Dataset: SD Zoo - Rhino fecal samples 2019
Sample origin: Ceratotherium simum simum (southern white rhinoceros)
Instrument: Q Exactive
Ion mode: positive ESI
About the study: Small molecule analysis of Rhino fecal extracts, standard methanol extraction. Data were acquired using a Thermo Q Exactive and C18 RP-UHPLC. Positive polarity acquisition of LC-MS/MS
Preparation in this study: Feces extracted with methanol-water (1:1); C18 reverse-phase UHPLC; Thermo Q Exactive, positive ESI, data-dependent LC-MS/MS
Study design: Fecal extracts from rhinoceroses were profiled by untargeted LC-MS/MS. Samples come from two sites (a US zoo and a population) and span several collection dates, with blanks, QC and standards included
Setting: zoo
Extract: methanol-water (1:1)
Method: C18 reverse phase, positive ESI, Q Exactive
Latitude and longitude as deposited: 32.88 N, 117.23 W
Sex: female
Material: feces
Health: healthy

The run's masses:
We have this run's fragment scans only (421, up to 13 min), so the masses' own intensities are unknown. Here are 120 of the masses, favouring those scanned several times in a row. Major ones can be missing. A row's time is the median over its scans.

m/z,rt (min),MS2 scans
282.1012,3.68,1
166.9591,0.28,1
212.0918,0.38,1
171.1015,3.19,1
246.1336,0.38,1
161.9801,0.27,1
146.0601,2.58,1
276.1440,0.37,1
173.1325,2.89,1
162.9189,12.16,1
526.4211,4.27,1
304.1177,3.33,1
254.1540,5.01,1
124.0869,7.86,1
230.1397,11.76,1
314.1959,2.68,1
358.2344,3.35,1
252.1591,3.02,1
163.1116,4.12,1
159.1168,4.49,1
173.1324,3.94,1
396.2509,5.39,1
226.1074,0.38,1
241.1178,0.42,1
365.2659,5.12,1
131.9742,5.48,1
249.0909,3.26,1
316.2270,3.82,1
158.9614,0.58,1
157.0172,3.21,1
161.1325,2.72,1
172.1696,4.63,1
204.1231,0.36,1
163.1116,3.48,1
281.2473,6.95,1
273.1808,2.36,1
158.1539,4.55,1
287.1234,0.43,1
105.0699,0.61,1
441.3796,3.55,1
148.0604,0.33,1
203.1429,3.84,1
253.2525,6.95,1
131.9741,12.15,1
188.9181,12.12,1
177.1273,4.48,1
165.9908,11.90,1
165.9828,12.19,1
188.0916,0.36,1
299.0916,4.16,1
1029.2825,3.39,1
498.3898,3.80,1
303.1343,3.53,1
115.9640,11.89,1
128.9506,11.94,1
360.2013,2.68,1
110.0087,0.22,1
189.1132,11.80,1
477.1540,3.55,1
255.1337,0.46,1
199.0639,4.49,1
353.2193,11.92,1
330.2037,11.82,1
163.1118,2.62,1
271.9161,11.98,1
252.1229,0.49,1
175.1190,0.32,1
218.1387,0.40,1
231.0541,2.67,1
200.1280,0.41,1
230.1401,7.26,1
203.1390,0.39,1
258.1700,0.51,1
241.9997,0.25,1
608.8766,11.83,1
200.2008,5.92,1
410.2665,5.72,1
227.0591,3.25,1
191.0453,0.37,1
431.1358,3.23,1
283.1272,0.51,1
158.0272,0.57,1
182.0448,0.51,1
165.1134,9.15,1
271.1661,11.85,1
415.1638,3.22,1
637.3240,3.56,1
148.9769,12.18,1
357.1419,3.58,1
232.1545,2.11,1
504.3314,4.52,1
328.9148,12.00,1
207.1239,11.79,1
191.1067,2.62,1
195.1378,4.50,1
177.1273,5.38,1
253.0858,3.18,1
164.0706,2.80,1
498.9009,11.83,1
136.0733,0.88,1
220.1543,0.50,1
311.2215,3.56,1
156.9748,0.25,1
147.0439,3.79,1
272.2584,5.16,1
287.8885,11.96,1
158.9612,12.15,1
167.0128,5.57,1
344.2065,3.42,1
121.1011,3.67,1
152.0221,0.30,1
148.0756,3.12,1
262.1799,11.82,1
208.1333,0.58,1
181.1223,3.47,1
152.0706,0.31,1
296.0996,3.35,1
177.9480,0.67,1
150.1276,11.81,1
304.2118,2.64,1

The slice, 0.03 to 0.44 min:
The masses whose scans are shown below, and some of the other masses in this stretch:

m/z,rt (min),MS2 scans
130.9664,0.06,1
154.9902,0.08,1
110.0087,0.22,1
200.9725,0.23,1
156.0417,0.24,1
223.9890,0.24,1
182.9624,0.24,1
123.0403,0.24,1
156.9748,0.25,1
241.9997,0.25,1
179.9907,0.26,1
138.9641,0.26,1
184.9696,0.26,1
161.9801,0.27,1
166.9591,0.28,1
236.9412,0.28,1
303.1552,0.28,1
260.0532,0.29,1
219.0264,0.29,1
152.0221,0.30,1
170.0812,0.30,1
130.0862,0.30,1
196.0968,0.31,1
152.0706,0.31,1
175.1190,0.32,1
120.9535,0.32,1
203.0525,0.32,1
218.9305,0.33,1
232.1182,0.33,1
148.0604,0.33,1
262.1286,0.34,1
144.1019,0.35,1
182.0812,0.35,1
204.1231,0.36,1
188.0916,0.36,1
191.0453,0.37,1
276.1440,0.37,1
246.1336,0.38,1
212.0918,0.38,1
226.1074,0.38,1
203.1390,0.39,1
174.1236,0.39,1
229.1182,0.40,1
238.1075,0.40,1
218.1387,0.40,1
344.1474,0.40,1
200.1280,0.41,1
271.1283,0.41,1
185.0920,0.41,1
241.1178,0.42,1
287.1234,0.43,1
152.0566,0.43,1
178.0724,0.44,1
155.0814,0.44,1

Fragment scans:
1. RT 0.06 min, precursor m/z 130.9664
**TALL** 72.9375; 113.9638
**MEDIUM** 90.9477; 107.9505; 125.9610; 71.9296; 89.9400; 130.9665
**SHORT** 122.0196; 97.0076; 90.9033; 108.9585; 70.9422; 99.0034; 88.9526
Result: Reads as inorganic or metal-containing ion.

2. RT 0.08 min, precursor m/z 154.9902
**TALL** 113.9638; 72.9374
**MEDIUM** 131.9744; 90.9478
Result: Reads as inorganic or metal-containing ion.

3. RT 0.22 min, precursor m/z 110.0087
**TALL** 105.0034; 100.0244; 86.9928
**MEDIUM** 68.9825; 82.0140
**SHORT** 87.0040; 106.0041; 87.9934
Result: Probably not a sample metabolite as such: magnesium adduct ion, MgC3H4NO2+.

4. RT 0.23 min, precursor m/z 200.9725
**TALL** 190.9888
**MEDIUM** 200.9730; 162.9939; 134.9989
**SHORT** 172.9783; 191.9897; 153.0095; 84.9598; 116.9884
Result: Probably not a sample metabolite as such: calcium adduct ion, CaC8H3NO3+.

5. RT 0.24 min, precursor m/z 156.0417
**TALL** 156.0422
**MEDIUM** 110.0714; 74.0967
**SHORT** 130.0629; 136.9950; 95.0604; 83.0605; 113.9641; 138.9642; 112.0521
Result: Reads as inorganic or metal-containing ion. A better scan would help confirm this.

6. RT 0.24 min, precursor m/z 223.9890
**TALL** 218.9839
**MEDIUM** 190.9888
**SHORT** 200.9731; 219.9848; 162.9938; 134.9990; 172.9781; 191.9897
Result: Reads as metal adduct ion.

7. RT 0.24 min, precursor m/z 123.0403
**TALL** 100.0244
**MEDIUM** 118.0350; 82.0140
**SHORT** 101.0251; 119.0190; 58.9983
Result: Probably not a sample metabolite as such: magnesium adduct ion, MgC4H7N2O+.

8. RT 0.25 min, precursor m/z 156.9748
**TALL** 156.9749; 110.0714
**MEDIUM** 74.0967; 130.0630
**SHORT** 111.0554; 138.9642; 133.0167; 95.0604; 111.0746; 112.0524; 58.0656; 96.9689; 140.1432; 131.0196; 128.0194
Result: Losses from the precursor: H2O to 138.9642.

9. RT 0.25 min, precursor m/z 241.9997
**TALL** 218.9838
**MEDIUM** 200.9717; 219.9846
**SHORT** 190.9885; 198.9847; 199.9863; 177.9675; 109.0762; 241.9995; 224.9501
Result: Reads as inorganic or metal-containing ion.

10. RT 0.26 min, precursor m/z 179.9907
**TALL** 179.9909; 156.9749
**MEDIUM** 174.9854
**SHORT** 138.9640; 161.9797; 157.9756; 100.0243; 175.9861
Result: Reads as inorganic or metal-containing ion.

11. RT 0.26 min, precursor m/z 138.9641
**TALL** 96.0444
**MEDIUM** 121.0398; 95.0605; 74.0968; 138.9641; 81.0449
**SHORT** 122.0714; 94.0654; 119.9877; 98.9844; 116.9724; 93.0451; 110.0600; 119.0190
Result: Unassigned.

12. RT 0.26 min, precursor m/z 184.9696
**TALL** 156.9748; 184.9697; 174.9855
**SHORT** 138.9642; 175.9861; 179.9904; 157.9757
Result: Reads as inorganic or metal-containing ion. A better scan would help confirm this.

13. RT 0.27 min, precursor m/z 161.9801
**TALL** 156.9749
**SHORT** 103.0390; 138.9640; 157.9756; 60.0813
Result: Unassigned.

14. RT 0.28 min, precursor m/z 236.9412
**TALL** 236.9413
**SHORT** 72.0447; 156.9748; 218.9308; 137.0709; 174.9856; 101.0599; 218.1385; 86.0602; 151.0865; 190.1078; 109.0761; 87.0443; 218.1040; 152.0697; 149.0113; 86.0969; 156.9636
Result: Reads as inorganic or metal-containing ion. A better scan would help confirm this.

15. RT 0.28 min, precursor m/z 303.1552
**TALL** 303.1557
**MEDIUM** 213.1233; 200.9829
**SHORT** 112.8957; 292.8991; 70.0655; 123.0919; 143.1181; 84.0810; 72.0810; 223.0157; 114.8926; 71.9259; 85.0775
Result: The ion is C13H23N2O6+. A better scan would help confirm this.
Annotated peaks:
  70.0655 C4H8N+
  72.0810 C4H10N+
  84.0810 C5H10N+
  123.0919 C7H11N2+ loss of C6H12O6
  143.1181 C7H15N2O+ loss of C6H8O5
  213.1233 C10H17N2O3+ loss of C3H6O3
  303.1557 C13H23N2O6+ (precursor)

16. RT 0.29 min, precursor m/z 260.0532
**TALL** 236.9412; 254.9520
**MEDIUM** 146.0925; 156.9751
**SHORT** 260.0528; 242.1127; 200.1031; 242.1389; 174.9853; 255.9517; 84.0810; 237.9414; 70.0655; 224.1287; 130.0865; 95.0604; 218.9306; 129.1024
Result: Small ions: 95.0604 C5H7N2+, 70.0655 C4H8N+.

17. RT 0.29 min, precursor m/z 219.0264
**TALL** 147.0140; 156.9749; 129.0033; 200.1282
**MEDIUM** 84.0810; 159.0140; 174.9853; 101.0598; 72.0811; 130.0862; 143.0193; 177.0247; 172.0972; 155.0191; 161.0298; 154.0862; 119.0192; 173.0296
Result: No annotation.

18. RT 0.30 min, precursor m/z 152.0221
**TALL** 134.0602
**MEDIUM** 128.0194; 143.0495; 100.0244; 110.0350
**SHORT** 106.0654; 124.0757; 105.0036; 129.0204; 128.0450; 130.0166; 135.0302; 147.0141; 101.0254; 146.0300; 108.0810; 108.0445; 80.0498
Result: No confident match or formula.

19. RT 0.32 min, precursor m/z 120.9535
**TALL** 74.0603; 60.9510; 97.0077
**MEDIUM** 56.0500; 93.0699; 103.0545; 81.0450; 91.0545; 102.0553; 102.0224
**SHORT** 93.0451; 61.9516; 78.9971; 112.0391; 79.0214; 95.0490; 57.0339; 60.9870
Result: No confident match or formula.

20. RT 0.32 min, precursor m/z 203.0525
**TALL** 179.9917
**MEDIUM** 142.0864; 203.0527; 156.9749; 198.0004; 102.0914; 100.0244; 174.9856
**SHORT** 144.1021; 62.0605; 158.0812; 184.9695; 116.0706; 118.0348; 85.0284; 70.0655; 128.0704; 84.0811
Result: Ion formula probably C6H12NaO6+. A better scan would help confirm this. Much of the strong signal is not assigned to this ion.

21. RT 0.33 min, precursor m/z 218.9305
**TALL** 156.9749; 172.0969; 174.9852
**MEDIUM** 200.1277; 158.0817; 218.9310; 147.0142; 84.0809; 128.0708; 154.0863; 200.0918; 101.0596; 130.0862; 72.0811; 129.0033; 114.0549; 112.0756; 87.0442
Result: Not annotated.

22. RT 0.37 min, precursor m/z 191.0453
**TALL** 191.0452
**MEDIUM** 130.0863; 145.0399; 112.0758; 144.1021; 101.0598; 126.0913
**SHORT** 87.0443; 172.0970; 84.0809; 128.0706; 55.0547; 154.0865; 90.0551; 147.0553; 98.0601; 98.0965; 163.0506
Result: Losses from the precursor: CO to 163.0506, CO2 to 147.0553, CH2O2 to 145.0399. Small ions: 128.0706 C6H10NO2+, 112.0758 C6H10NO+, 101.0598 C5H9O2+, 87.0443 C4H7O2+, 55.0547 C4H7+.

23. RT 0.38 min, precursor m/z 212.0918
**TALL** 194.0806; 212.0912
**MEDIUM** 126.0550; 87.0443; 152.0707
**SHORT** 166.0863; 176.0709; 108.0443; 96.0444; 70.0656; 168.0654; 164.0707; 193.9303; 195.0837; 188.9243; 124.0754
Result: Ion C10H14NO4+, likely [M+H]+ of C10H13NO4; structure open.
Annotated peaks:
  70.0656 C4H8N+ loss of C6H6O4
  87.0443 C4H7O2+ loss of C6H7NO2
  96.0444 C5H6NO+ loss of C5H8O3
  108.0443 C6H6NO+ loss of C4H8O3
  124.0754 C7H10NO+ loss of C3H4O3
  126.0550 C6H8NO2+ loss of C4H6O2
  152.0707 C8H10NO2+ loss of C2H4O2
  164.0707 C9H10NO2+ loss of CH4O2
  166.0863 C9H12NO2+ loss of CH2O2
  168.0654 C8H10NO3+ loss of C2H4O
  176.0709 C10H10NO2+ loss of 2 H2O
  194.0806 C10H12NO3+ loss of H2O
  212.0912 C10H14NO4+ (precursor)
Structure candidates for C10H13NO4 [M+H]+, most likely first:
  31% 4-[2-formyl-5-(hydroxymethyl)pyrrol-1-yl]butanoic acid, O=Cc1ccc(CO)n1CCCC(=O)O
  69% other

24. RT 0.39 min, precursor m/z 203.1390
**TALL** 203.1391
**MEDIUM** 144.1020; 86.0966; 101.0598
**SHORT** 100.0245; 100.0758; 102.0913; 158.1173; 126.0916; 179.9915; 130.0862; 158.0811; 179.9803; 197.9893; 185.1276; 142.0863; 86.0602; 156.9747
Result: The ion is C9H19N2O3+.
Annotated peaks:
  86.0602 C4H8NO+ loss of C5H11NO2
  86.0966 C5H12N+ loss of C4H7NO3
  100.0758 C5H10NO+ loss of C4H9NO2
  101.0598 C5H9O2+ loss of C4H10N2O
  102.0913 C5H12NO+ loss of C4H7NO2
  126.0916 C7H12NO+ loss of C2H7NO2
  130.0862 C6H12NO2+ loss of C3H7NO
  142.0863 C7H12NO2+ loss of C2H7NO
  144.1020 C7H14NO2+ loss of C2H5NO
  158.0811 C7H12NO3+ loss of C2H7N
  158.1173 C8H16NO2+ loss of CH3NO
  185.1276 C9H17N2O2+ loss of H2O
  203.1391 C9H19N2O3+ (precursor)

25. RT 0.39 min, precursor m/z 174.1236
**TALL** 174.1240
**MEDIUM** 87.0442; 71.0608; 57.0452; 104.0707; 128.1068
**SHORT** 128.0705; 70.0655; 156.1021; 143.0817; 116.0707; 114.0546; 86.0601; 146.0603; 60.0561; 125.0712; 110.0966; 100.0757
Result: Ion C7H16N3O2+, likely [M+H]+ of C7H15N3O2; structure open.
Annotated peaks:
  57.0452 C2H5N2+ loss of C5H11NO2
  70.0655 C4H8N+ loss of C3H8N2O2
  71.0608 C3H7N2+ loss of C4H9NO2
  86.0601 C4H8NO+ loss of C3H8N2O
  87.0442 C4H7O2+ loss of C3H9N3
  100.0757 C5H10NO+ loss of C2H6N2O
  104.0707 C4H10NO2+ loss of C3H6N2
  114.0546 C5H8NO2+ loss of C2H8N2
  116.0707 C5H10NO2+ loss of C2H6N2
  125.0712 C6H9N2O+
  128.0705 C6H10NO2+ loss of CH6N2
  143.0817 C6H11N2O2+ loss of CH5N
  174.1240 C7H16N3O2+ (precursor)
Structure candidates for C7H15N3O2 [M+H]+, most likely first:
  21% CN=C(NC)NCCCC(=O)O (in silico)
  79% other

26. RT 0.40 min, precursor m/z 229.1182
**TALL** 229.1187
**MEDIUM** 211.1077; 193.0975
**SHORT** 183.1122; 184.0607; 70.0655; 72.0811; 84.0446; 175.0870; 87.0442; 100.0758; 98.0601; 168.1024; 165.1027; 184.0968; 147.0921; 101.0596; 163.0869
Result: Appears at about the same time as scan 23, and together they fit one molecule, C10H13NO4, as [M+H]+ there and [M+NH4]+ here. The ion is then C10H17N2O4+.
Annotated peaks:
  70.0655 C4H8N+ loss of C6H9NO4
  72.0811 C4H10N+ loss of C6H7NO4
  84.0446 C4H6NO+ loss of C6H11NO3
  87.0442 C4H7O2+ loss of C6H10N2O2
  98.0601 C5H8NO+ loss of C5H9NO3
  100.0758 C5H10NO+ loss of C5H7NO3
  101.0596 C5H9O2+ loss of C5H8N2O2
  147.0921 C9H11N2+
  163.0869 C9H11N2O+
  165.1027 C9H13N2O+ loss of CH2O2 + H2O
  168.1024 C9H14NO2+ loss of CH3NO2
  175.0870 C10H11N2O+ loss of 3 H2O
  183.1122 C9H15N2O2+ loss of CH2O2
  184.0607 C8H10NO4+ loss of C2H7N
  184.0968 C9H14NO3+ loss of CH3NO
  193.0975 C10H13N2O2+ loss of 2 H2O
  211.1077 C10H15N2O3+ loss of H2O
  229.1187 C10H17N2O4+ (precursor)

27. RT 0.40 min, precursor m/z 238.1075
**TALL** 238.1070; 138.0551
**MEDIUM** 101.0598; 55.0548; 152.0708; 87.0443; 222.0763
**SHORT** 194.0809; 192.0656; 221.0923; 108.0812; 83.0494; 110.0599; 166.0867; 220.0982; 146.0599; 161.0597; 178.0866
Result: Ion C12H16NO4+, likely [M+H]+ of C12H15NO4; structure open.
Annotated peaks:
  55.0548 C4H7+ loss of C8H9NO4
  83.0494 C5H7O+ loss of C7H9NO3
  87.0443 C4H7O2+ loss of C8H9NO2
  101.0598 C5H9O2+ loss of C7H7NO2
  108.0812 C7H10N+ loss of C5H6O4
  110.0599 C6H8NO+ loss of C6H8O3
  138.0551 C7H8NO2+ loss of C5H8O2
  146.0599 C9H8NO+ loss of C3H8O3
  152.0708 C8H10NO2+ loss of C4H6O2
  161.0597 C10H9O2+ loss of C2H7NO2
  166.0867 C9H12NO2+ loss of C3H4O2
  178.0866 C10H12NO2+ loss of C2H4O2
  192.0656 C10H10NO3+ loss of C2H6O
  194.0809 C10H12NO3+ loss of C2H4O
  222.0763 C11H12NO4+ loss of CH4
  238.1070 C12H16NO4+ (precursor)

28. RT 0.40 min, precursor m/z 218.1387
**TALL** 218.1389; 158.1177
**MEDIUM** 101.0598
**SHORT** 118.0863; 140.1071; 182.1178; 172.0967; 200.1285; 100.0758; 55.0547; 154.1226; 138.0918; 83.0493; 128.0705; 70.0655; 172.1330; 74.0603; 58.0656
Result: The ion is C10H20NO4+.
Annotated peaks:
  55.0547 C4H7+ loss of C6H13NO4
  58.0656 C3H8N+ loss of C7H12O4
  70.0655 C4H8N+ loss of C6H12O4
  74.0603 C3H8NO+ loss of C7H12O3
  83.0493 C5H7O+ loss of C5H13NO3
  100.0758 C5H10NO+ loss of C5H10O3
  101.0598 C5H9O2+ loss of C5H11NO2
  118.0863 C5H12NO2+ loss of C5H8O2
  128.0705 C6H10NO2+ loss of C4H10O2
  138.0918 C8H12NO+
  140.1071 C8H14NO+ loss of C2H6O3
  154.1226 C9H16NO+ loss of CH2O2 + H2O
  158.1177 C8H16NO2+ loss of C2H4O2
  172.0967 C8H14NO3+ loss of C2H6O
  172.1330 C9H18NO2+ loss of CH2O2
  182.1178 C10H16NO2+ loss of 2 H2O
  200.1285 C10H18NO3+ loss of H2O
  218.1389 C10H20NO4+ (precursor)

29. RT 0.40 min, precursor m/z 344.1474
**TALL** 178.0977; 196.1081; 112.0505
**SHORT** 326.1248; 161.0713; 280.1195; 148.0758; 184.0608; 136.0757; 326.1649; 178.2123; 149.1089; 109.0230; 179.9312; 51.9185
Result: Small ions: 136.0757 C8H10NO+, 112.0505 C4H6N3O+.

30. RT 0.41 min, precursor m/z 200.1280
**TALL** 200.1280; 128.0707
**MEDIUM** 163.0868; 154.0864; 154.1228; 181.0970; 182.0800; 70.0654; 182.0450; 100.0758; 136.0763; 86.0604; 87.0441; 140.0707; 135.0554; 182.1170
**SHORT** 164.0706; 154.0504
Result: The ion is C10H18NO3+.
Annotated peaks:
  70.0654 C4H8N+ loss of C6H10O3
  86.0604 C4H8NO+ loss of C6H10O2
  87.0441 C4H7O2+ loss of C6H11NO
  100.0758 C5H10NO+ loss of C5H8O2
  128.0707 C6H10NO2+ loss of C4H8O
  136.0763 C8H10NO+
  140.0707 C7H10NO2+ loss of C3H8O
  154.0864 C8H12NO2+ loss of C2H6O
  154.1228 C9H16NO+ loss of CH2O2
  182.1170 C10H16NO2+ loss of H2O
  200.1280 C10H18NO3+ (precursor)

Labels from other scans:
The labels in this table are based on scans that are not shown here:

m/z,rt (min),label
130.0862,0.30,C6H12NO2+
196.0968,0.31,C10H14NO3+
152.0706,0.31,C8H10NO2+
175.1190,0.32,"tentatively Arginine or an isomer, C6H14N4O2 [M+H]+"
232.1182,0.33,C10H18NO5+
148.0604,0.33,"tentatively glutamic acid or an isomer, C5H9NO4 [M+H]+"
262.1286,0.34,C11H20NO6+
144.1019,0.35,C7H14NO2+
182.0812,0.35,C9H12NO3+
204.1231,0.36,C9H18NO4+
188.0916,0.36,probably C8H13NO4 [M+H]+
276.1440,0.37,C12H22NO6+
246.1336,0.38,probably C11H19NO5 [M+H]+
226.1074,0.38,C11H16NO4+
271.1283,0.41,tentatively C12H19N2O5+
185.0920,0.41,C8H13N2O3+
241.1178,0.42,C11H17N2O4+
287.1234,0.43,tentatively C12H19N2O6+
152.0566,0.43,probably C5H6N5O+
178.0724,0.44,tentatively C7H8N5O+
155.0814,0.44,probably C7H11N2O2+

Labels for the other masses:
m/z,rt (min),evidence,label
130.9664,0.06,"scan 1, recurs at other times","probably an inorganic or metal-containing ion (perhaps background, or a peak's tail)"
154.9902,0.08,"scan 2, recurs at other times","probably an inorganic or metal-containing ion (perhaps background, or a peak's tail)"
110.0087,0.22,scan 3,probably a magnesium adduct ion
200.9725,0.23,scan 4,probably a calcium adduct ion
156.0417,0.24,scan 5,probably an inorganic or metal-containing ion
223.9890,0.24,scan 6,probably a metal adduct ion
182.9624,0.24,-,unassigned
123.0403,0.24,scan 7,probably a magnesium adduct ion
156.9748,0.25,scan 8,unassigned
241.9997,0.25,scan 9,probably an inorganic or metal-containing ion
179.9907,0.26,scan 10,probably an inorganic or metal-containing ion
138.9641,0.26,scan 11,unassigned
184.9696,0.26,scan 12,probably an inorganic or metal-containing ion
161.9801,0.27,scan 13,unassigned
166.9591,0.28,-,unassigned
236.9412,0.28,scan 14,probably an inorganic or metal-containing ion
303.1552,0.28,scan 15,probably C13H23N2O6+
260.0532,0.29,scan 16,unassigned
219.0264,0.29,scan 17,unassigned
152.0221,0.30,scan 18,unassigned
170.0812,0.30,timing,probably [M+H-H2O]+ of the molecule that gives 188.0916 (C8H13NO4)
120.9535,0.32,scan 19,unassigned
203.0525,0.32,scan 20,tentatively C6H12NaO6+ (the spectrum may be mixed)
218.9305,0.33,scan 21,unassigned
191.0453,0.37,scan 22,unassigned
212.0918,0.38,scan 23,probably C10H13NO4 [M+H]+
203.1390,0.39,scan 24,C9H19N2O3+
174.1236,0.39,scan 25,probably C7H15N3O2 [M+H]+
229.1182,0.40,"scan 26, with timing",probably [M+NH4]+ of the molecule that gives 212.0918 (C10H13NO4)
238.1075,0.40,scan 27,probably C12H15NO4 [M+H]+
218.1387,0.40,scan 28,C10H20NO4+
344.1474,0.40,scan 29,unassigned
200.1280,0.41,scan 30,C10H18NO3+

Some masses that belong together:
- At 0.36 min, 2 masses probably come from one molecule, C8H13NO4: 188.0916 [M+H]+ and 170.0812 [M+H-H2O]+.
- At 0.38 min, 2 masses probably come from one molecule, C10H13NO4: 212.0918 [M+H]+ and 229.1182 [M+NH4]+.